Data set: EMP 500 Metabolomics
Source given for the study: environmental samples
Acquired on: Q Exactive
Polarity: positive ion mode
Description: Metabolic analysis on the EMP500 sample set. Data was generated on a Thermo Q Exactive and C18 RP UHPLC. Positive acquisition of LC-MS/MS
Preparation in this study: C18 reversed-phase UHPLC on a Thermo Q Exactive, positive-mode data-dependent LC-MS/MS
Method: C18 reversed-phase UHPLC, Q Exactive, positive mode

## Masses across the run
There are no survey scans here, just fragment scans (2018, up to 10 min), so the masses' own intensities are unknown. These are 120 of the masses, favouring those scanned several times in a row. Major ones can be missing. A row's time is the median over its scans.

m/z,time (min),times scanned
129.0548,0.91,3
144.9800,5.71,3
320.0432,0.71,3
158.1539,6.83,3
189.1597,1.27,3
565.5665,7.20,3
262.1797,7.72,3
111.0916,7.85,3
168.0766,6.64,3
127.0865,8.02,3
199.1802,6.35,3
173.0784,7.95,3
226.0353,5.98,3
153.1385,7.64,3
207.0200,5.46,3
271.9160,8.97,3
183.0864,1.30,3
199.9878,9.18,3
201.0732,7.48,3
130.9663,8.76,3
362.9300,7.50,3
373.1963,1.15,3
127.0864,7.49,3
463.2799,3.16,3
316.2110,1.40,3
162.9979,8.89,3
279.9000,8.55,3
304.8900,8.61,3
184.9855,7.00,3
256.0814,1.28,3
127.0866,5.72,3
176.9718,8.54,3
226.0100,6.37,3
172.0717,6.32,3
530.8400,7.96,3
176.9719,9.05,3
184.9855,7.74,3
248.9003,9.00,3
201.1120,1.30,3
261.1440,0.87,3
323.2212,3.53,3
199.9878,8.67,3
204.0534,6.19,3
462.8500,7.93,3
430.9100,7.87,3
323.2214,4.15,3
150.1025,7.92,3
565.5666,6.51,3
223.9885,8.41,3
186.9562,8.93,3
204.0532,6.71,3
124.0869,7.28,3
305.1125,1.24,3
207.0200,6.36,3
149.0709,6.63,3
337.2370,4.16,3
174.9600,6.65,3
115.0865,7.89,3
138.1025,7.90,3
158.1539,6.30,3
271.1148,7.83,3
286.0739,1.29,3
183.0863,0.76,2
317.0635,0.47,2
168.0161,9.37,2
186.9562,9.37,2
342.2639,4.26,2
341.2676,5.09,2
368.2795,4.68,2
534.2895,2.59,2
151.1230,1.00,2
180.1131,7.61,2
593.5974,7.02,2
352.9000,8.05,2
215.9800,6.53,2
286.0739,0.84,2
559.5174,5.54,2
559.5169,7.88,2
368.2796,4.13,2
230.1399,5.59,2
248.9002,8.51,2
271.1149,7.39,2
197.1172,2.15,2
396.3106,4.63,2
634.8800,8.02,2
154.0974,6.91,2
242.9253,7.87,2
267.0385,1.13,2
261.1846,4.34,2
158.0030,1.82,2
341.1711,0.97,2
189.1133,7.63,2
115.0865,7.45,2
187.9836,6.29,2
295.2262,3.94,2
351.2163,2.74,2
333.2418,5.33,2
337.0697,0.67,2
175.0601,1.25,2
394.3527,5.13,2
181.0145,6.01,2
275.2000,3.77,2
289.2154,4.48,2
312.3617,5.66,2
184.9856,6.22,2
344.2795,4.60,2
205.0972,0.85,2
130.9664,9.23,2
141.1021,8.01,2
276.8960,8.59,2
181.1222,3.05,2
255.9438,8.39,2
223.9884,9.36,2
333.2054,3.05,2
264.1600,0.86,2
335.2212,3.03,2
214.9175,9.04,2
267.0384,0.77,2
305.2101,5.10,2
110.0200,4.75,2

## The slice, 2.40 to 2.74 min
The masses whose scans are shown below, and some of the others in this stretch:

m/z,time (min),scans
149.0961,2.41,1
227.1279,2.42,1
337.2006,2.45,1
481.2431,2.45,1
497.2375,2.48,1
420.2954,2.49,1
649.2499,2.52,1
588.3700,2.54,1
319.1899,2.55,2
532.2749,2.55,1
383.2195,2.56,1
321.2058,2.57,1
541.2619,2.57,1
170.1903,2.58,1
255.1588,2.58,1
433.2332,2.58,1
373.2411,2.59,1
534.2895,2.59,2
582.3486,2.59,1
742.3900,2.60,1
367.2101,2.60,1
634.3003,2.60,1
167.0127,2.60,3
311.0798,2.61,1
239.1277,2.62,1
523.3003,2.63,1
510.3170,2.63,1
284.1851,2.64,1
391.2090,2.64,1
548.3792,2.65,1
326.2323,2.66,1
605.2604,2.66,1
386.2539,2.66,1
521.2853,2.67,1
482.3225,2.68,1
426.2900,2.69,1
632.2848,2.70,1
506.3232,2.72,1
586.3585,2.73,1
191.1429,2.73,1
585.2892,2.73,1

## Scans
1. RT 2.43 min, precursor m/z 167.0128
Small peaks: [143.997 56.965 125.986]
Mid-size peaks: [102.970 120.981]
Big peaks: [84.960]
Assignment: Likely inorganic or metal-containing ion.

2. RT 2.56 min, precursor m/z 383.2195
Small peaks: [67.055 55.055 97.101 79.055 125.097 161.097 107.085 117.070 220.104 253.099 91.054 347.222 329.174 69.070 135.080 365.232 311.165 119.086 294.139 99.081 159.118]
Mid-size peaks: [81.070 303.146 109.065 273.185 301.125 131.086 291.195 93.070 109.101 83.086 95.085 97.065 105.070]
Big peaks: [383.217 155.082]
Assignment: Ion C22H32NaO4+, likely [M+Na]+ of C22H32O4; structure open.
Assigned peaks:
  m/z 55.055 C4H7+
  m/z 67.055 C5H7+
  m/z 69.070 C5H9+
  m/z 79.055 C6H7+
  m/z 81.070 C6H9+
  m/z 83.086 C6H11+
  m/z 91.054 C7H7+
  m/z 93.070 C7H9+
  m/z 95.085 C7H11+
  m/z 97.065 C6H9O+
  m/z 97.101 C7H13+
  m/z 99.081 C6H11O+
  m/z 105.070 C8H9+
  m/z 107.085 C8H11+
  m/z 109.065 C7H9O+
  m/z 109.101 C8H13+
  m/z 117.070 C9H9+
  m/z 119.086 C9H11+
  m/z 125.097 C8H13O+
  m/z 131.086 C10H11+
  m/z 135.080 C9H11O+
  m/z 159.118 C12H15+
  m/z 161.097 C11H13O+
  m/z 273.185 C18H25O2+
  m/z 291.195 C18H27O3+ (C4H5NaO lost)
  m/z 347.222 C21H31O4+ (CHNa lost)
  m/z 383.217 C22H32NaO4+ (precursor)

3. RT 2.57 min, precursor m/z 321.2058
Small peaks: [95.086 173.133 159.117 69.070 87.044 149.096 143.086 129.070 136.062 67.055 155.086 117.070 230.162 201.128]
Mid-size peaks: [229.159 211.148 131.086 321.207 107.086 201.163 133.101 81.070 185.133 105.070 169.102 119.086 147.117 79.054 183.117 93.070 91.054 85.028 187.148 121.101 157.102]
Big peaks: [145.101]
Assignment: Ion C19H29O4+, likely [M+H]+ of C19H28O4; structure open.
Assigned peaks:
  m/z 67.055 C5H7+
  m/z 69.070 C5H9+
  m/z 79.054 C6H7+
  m/z 81.070 C6H9+
  m/z 85.028 C4H5O2+
  m/z 87.044 C4H7O2+
  m/z 91.054 C7H7+
  m/z 93.070 C7H9+
  m/z 95.086 C7H11+
  m/z 105.070 C8H9+
  m/z 107.086 C8H11+
  m/z 117.070 C9H9+
  m/z 119.086 C9H11+
  m/z 121.101 C9H13+
  m/z 129.070 C10H9+
  m/z 131.086 C10H11+
  m/z 133.101 C10H13+
  m/z 143.086 C11H11+
  m/z 145.101 C11H13+
  m/z 147.117 C11H15+
  m/z 149.096 C10H13O+
  m/z 155.086 C12H11+
  m/z 157.102 C12H13+
  m/z 159.117 C12H15+
  m/z 169.102 C13H13+
  m/z 173.133 C13H17+
  m/z 185.133 C14H17+
  m/z 187.148 C14H19+
  m/z 201.128 C14H17O+
  m/z 201.163 C15H21+
  m/z 211.148 C16H19+
  m/z 229.159 C16H21O+ (C3H8O3 lost)
  m/z 321.207 C19H29O4+ (precursor)

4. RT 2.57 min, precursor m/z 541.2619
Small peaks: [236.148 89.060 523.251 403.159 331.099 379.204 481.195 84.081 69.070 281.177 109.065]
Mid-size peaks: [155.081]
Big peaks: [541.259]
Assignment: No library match. Formula: undetermined. Precursor loses H2O to 523.251. Fragments with one fitting formula: 109.065 C7H9O+, 89.060 C4H9O2+, 84.081 C5H10N+, 69.070 C5H9+.

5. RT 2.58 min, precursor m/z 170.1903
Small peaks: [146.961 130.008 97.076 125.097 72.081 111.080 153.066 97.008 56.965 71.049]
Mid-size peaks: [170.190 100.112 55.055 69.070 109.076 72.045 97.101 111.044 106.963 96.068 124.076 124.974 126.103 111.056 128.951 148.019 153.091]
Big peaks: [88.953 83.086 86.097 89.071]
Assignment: Tentative composition C11H24N+. May be an in-source fragment. Much of the strong signal is not assigned to this ion.

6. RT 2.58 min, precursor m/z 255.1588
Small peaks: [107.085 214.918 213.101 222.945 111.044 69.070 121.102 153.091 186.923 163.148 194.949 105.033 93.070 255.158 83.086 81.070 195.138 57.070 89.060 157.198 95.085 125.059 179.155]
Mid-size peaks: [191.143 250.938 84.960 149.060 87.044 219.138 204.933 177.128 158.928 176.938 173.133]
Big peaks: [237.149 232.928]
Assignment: The ion is C14H23O4+.
Assigned peaks:
  m/z 57.070 C4H9+
  m/z 69.070 C5H9+
  m/z 81.070 C6H9+
  m/z 83.086 C6H11+
  m/z 87.044 C4H7O2+
  m/z 93.070 C7H9+
  m/z 105.033 C7H5O+
  m/z 107.085 C8H11+
  m/z 111.044 C6H7O2+
  m/z 121.102 C9H13+
  m/z 153.091 C9H13O2+
  m/z 163.148 C12H19+ (C2H4O4 lost)
  m/z 173.133 C13H17+
  m/z 177.128 C12H17O+ (C2H6O3 lost)
  m/z 191.143 C13H19O+ (CH2O2 + H2O lost)
  m/z 195.138 C12H19O2+ (C2H4O2 lost)
  m/z 219.138 C14H19O2+ (2 H2O lost)
  m/z 237.149 C14H21O3+ (H2O lost)
  m/z 255.158 C14H23O4+ (precursor)
Chance of each structure for C14H22O4 [M+H]+:
  C=C1C(=O)OC(CCCCCCCC)C1C(=O)O 0.07
  Acaciicolin A, CC1(C)CCC2(O)C(C)(O)C3(O)CC12CCC3=O 0.04
  other 0.89

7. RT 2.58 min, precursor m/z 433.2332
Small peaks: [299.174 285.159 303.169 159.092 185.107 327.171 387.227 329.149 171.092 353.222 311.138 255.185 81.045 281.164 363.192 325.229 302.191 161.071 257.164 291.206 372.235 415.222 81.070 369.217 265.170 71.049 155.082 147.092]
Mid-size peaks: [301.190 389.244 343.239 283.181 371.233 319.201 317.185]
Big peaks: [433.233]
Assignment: Ion C23H33N2O6+, likely [M+H]+ of C23H32N2O6; structure open.
Assigned peaks:
  m/z 71.049 C4H7O+
  m/z 81.045 C4H5N2+
  m/z 81.070 C6H9+
  m/z 147.092 C9H11N2+
  m/z 155.082 C7H11N2O2+
  m/z 159.092 C10H11N2+
  m/z 161.071 C9H9N2O+
  m/z 171.092 C11H11N2+
  m/z 185.107 C12H13N2+
  m/z 255.185 C17H23N2+
  m/z 257.164 C16H21N2O+
  m/z 265.170 C18H21N2+
  m/z 281.164 C18H21N2O+
  m/z 283.181 C18H23N2O+
  m/z 285.159 C17H21N2O2+
  m/z 291.206 C17H27N2O2+
  m/z 299.174 C18H23N2O2+
  m/z 301.190 C18H25N2O2+
  m/z 303.169 C17H23N2O3+
  m/z 311.138 C15H21NO6+•
  m/z 317.185 C18H25N2O3+
  m/z 319.201 C18H27N2O3+
  m/z 327.171 C19H23N2O3+
  m/z 329.149 C18H21N2O4+
  m/z 343.239 C21H31N2O2+ (C2H2O4 lost)
  m/z 353.222 C22H29N2O2+ (CH4O4 lost)
  m/z 363.192 C19H27N2O5+ (C4H6O lost)
  m/z 369.217 C22H29N2O3+ (CH2O2 + H2O lost)
  m/z 371.233 C22H31N2O3+ (CH2O3 lost)
  m/z 387.227 C22H31N2O4+ (CH2O2 lost)
  m/z 389.244 C22H33N2O4+ (CO2 lost)
  m/z 415.222 C23H31N2O5+ (H2O lost)
  m/z 433.233 C23H33N2O6+ (precursor)

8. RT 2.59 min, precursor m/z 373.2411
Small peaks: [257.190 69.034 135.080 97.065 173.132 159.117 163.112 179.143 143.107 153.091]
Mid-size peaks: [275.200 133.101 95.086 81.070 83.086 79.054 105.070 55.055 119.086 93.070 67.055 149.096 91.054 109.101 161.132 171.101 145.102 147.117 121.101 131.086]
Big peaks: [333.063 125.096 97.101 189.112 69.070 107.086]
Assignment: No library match. Formula: undetermined. Fragments with one fitting formula: 173.132 C13H17+, 161.132 C12H17+, 159.117 C12H15+, 149.096 C10H13O+, 147.117 C11H15+, 145.102 C11H13+, 143.107 C8H15O2+, 133.101 C10H13+, 131.086 C10H11+, 121.101 C9H13+, 119.086 C9H11+, 109.101 C8H13+, 107.086 C8H11+, 105.070 C8H9+, 97.101 C7H13+, 95.086 C7H11+, 93.070 C7H9+, 91.054 C7H7+, 83.086 C6H11+, 81.070 C6H9+, 79.054 C6H7+, 69.070 C5H9+, 69.034 C4H5O+, 67.055 C5H7+, 55.055 C4H7+.

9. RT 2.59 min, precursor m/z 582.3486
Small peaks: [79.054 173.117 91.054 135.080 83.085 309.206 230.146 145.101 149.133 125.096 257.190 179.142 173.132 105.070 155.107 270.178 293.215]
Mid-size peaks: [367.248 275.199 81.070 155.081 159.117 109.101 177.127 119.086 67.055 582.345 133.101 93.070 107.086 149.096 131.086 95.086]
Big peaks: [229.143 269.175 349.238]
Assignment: Ion C27H52NO12+, likely [M+NH4]+ of C27H48O12; structure open.
Assigned peaks:
  m/z 67.055 C5H7+
  m/z 79.054 C6H7+
  m/z 81.070 C6H9+
  m/z 83.085 C6H11+
  m/z 91.054 C7H7+
  m/z 93.070 C7H9+
  m/z 95.086 C7H11+
  m/z 105.070 C8H9+
  m/z 107.086 C8H11+
  m/z 109.101 C8H13+
  m/z 119.086 C9H11+
  m/z 125.096 C8H13O+
  m/z 131.086 C10H11+
  m/z 133.101 C10H13+
  m/z 135.080 C9H11O+
  m/z 145.101 C11H13+
  m/z 149.096 C10H13O+
  m/z 149.133 C11H17+
  m/z 155.107 C9H15O2+
  m/z 159.117 C12H15+
  m/z 173.117 C9H17O3+
  m/z 173.132 C13H17+
  m/z 177.127 C12H17O+
  m/z 229.143 C12H21O4+
  m/z 257.190 C18H25O+
  m/z 269.175 C15H25O4+
  m/z 275.199 C18H27O2+
  m/z 309.206 C18H29O4+
  m/z 582.345 C27H52NO12+ (precursor)

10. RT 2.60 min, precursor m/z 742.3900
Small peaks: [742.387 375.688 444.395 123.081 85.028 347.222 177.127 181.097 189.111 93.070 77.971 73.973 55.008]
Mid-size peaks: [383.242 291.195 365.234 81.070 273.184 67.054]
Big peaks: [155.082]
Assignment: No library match. Formula: undetermined. Fragments with one fitting formula: 155.082 C7H11N2O2+, 123.081 C8H11O+, 93.070 C7H9+, 85.028 C4H5O2+, 81.070 C6H9+, 67.054 C5H7+.

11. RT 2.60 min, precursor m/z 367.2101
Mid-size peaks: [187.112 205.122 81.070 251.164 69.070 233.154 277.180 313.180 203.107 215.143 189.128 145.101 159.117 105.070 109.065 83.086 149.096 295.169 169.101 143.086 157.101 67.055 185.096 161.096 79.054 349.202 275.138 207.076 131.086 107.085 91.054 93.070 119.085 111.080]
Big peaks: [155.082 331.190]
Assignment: Ion C20H31O6+, likely [M+H]+ of C20H30O6; structure open.
Assigned peaks:
  m/z 67.055 C5H7+
  m/z 69.070 C5H9+
  m/z 79.054 C6H7+
  m/z 81.070 C6H9+
  m/z 83.086 C6H11+
  m/z 91.054 C7H7+
  m/z 93.070 C7H9+
  m/z 105.070 C8H9+
  m/z 107.085 C8H11+
  m/z 109.065 C7H9O+
  m/z 111.080 C7H11O+
  m/z 119.085 C9H11+
  m/z 131.086 C10H11+
  m/z 143.086 C11H11+
  m/z 145.101 C11H13+
  m/z 149.096 C10H13O+
  m/z 157.101 C12H13+
  m/z 159.117 C12H15+
  m/z 161.096 C11H13O+
  m/z 169.101 C13H13+
  m/z 185.096 C13H13O+
  m/z 187.112 C13H15O+
  m/z 189.128 C13H17O+
  m/z 203.107 C13H15O2+
  m/z 205.122 C13H17O2+
  m/z 215.143 C15H19O+
  m/z 233.154 C15H21O2+
  m/z 251.164 C15H23O3+
  m/z 277.180 C17H25O3+ (C3H6O3 lost)
  m/z 295.169 C20H23O2+
  m/z 313.180 C20H25O3+ (3 H2O lost)
  m/z 331.190 C20H27O4+ (2 H2O lost)
  m/z 349.202 C20H29O5+ (H2O lost)

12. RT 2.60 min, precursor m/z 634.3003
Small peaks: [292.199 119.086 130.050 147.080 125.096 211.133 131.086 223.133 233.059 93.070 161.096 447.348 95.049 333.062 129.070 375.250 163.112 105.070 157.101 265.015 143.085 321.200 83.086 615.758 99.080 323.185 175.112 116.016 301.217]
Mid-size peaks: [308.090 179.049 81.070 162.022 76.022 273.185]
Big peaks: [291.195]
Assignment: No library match. Formula: undetermined. Fragments with one fitting formula: 131.086 C10H11+, 130.050 C5H8NO3+, 119.086 C9H11+, 81.070 C6H9+.

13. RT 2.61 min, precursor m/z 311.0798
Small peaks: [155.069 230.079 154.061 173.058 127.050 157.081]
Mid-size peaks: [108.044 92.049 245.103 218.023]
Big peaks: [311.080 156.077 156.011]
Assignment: Sulfadimethoxine, C12H14N4O4S, [M+H]+, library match (level 2). SMILES COc1cc(NS(=O)(=O)c2ccc(N)cc2)nc(OC)n1 Ambiguous: Sulfadoxine (COc1ncnc(NS(=O)(=O)c2ccc(N)cc2)c1OC) fits too. Compound class: Benzenoids / Benzene and substituted derivatives.
Assigned peaks:
  m/z 92.049 C6H6N+
  m/z 108.044 C6H6NO+
  m/z 127.050 C5H7N2O2+
  m/z 154.061 C6H8N3O2+
  m/z 156.011 C6H6NO2S+
  m/z 156.077 C6H10N3O2+
  m/z 218.023 C6H8N3O4S+ (C6H7N lost)
  m/z 245.103 C12H13N4O2+ (H2O2S lost)
  m/z 311.080 C12H15N4O4S+ (precursor)

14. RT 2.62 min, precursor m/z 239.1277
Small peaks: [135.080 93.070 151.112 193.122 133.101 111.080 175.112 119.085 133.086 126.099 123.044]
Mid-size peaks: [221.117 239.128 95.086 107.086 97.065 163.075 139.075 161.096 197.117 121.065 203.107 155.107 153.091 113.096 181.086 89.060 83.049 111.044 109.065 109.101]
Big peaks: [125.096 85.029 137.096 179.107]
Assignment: The ion is C13H19O4+.
Assigned peaks:
  m/z 83.049 C5H7O+
  m/z 85.029 C4H5O2+
  m/z 89.060 C4H9O2+
  m/z 93.070 C7H9+
  m/z 95.086 C7H11+
  m/z 97.065 C6H9O+
  m/z 107.086 C8H11+
  m/z 109.065 C7H9O+
  m/z 109.101 C8H13+
  m/z 111.044 C6H7O2+
  m/z 111.080 C7H11O+
  m/z 113.096 C7H13O+
  m/z 119.085 C9H11+
  m/z 121.065 C8H9O+
  m/z 125.096 C8H13O+
  m/z 133.101 C10H13+
  m/z 135.080 C9H11O+
  m/z 137.096 C9H13O+
  m/z 139.075 C8H11O2+
  m/z 151.112 C10H15O+ (C3H4O3 lost)
  m/z 153.091 C9H13O2+ (C4H6O2 lost)
  m/z 155.107 C9H15O2+ (C4H4O2 lost)
  m/z 161.096 C11H13O+ (C2H6O3 lost)
  m/z 163.075 C10H11O2+ (C3H8O2 lost)
  m/z 175.112 C12H15O+ (CH2O2 + H2O lost)
  m/z 179.107 C11H15O2+ (C2H4O2 lost)
  m/z 181.086 C10H13O3+ (C3H6O lost)
  m/z 193.122 C12H17O2+ (CH2O2 lost)
  m/z 197.117 C11H17O3+ (C2H2O lost)
  m/z 203.107 C13H15O2+ (2 H2O lost)
  m/z 221.117 C13H17O3+ (H2O lost)
  m/z 239.128 C13H19O4+ (precursor)

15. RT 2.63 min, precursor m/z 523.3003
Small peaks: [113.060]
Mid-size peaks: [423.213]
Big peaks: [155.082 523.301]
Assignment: Tentative composition C27H43N2O8+. This scan alone may not settle the call.
Assigned peaks:
  m/z 155.082 C7H11N2O2+
  m/z 423.213 C21H31N2O7+
  m/z 523.301 C27H43N2O8+ (precursor)

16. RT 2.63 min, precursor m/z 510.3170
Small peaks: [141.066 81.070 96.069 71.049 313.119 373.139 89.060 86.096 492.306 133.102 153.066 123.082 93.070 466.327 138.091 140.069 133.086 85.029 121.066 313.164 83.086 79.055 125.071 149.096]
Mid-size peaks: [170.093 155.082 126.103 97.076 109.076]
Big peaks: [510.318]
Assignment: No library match. Tentative formulas, best first: C26H44N3O7+, score 0.52. The first would be C26H43N3O7 as [M+H]+. Assuming C26H44N3O7+: assigned product ions: 492.306 C26H42N3O6+, 170.093 C7H12N3O2+, 155.082 C7H11N2O2+, 153.066 C7H9N2O2+, 141.066 C6H9N2O2+, 133.102 C10H13+, 126.103 C6H12N3+, 109.076 C6H9N2+, 97.076 C5H9N2+, 86.096 C5H12N+, 81.070 C6H9+, 71.049 C4H7O+.

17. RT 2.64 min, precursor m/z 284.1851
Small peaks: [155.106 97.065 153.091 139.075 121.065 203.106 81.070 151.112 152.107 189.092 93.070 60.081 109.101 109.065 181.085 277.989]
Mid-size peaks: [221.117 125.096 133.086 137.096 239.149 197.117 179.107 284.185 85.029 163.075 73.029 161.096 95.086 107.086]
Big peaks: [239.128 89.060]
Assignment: Tentative composition C15H26NO4+.
Assigned peaks:
  m/z 73.029 C3H5O2+
  m/z 81.070 C6H9+
  m/z 85.029 C4H5O2+
  m/z 95.086 C7H11+
  m/z 97.065 C6H9O+
  m/z 107.086 C8H11+
  m/z 121.065 C8H9O+
  m/z 125.096 C8H13O+
  m/z 137.096 C9H13O+
  m/z 139.075 C8H11O2+
  m/z 151.112 C10H15O+
  m/z 152.107 C9H14NO+
  m/z 153.091 C9H13O2+
  m/z 155.106 C9H15O2+
  m/z 179.107 C11H15O2+
  m/z 197.117 C11H17O3+ (C4H9NO lost)
  m/z 203.106 C13H15O2+
  m/z 221.117 C13H17O3+
  m/z 239.128 C13H19O4+ (C2H7N lost)
  m/z 284.185 C15H26NO4+ (precursor)

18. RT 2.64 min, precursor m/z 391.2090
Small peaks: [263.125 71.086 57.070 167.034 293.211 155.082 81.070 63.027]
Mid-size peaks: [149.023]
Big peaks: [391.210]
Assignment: Ion C20H32NaO6+, likely [M+Na]+ of C20H32O6; structure open. This scan alone may not settle the call.
Assigned peaks:
  m/z 57.070 C4H9+
  m/z 71.086 C5H11+
  m/z 81.070 C6H9+
  m/z 149.023 C8H5O3+
  m/z 167.034 C8H7O4+
  m/z 263.125 C13H20NaO4+
  m/z 293.211 C18H29O3+ (C2H3NaO3 lost)
  m/z 391.210 C20H32NaO6+ (precursor)

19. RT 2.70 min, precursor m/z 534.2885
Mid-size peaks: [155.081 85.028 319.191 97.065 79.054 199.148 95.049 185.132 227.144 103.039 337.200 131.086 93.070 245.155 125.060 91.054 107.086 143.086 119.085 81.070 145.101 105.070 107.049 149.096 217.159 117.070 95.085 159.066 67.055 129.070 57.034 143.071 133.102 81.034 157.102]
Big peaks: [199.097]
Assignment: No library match. Formula: undetermined. Fragments with one fitting formula: 149.096 C10H13O+, 145.101 C11H13+, 143.086 C11H11+, 143.071 C7H11O3+, 133.102 C10H13+, 131.086 C10H11+, 129.070 C10H9+, 119.085 C9H11+, 117.070 C9H9+, 107.086 C8H11+, 105.070 C8H9+, 103.039 C4H7O3+, 95.085 C7H11+, 93.070 C7H9+, 91.054 C7H7+, 85.028 C4H5O2+, 81.070 C6H9+, 81.034 C5H5O+, 79.054 C6H7+, 67.055 C5H7+, 57.034 C3H5O+.

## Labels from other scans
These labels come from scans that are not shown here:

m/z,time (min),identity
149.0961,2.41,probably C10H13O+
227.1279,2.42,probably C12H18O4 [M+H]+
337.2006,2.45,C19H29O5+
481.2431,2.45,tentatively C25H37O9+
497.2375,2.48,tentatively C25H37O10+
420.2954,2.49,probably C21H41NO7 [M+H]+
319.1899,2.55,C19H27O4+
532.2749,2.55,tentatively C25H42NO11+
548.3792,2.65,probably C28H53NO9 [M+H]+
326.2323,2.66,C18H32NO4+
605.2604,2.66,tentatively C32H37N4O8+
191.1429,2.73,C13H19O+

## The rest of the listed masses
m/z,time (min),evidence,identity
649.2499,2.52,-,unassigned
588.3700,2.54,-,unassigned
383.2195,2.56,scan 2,probably C22H32O4 [M+Na]+
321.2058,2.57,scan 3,probably C19H28O4 [M+H]+
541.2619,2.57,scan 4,unassigned
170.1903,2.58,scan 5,tentatively C11H24N+ (the spectrum may be mixed)
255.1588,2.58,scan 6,C14H23O4+
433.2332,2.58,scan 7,probably C23H32N2O6 [M+H]+
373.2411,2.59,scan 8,unassigned
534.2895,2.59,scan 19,unassigned
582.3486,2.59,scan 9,probably C27H48O12 [M+NH4]+
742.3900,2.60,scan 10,unassigned
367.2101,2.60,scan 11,probably C20H30O6 [M+H]+
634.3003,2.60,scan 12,unassigned
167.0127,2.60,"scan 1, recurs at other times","probably an inorganic or metal-containing ion (perhaps background, or a peak's tail)"
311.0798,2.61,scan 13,"putatively Sulfadimethoxine or an isomer, C12H14N4O4S [M+H]+, often an added standard"
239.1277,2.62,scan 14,C13H19O4+
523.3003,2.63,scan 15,tentatively C27H43N2O8+
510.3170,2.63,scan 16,unassigned
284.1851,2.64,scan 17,tentatively C15H26NO4+
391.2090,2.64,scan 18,probably C20H32O6 [M+Na]+
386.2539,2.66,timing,probably [M+NH4]+ of the molecule that gives 391.2090 (C20H32O6)
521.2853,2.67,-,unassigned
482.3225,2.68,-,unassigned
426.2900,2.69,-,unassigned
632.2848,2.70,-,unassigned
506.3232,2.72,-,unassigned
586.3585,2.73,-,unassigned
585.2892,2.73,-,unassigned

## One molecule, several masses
- At 2.64 min, 2 masses probably come from one molecule, C20H32O6: 391.2090 [M+Na]+ and 386.2539 [M+NH4]+.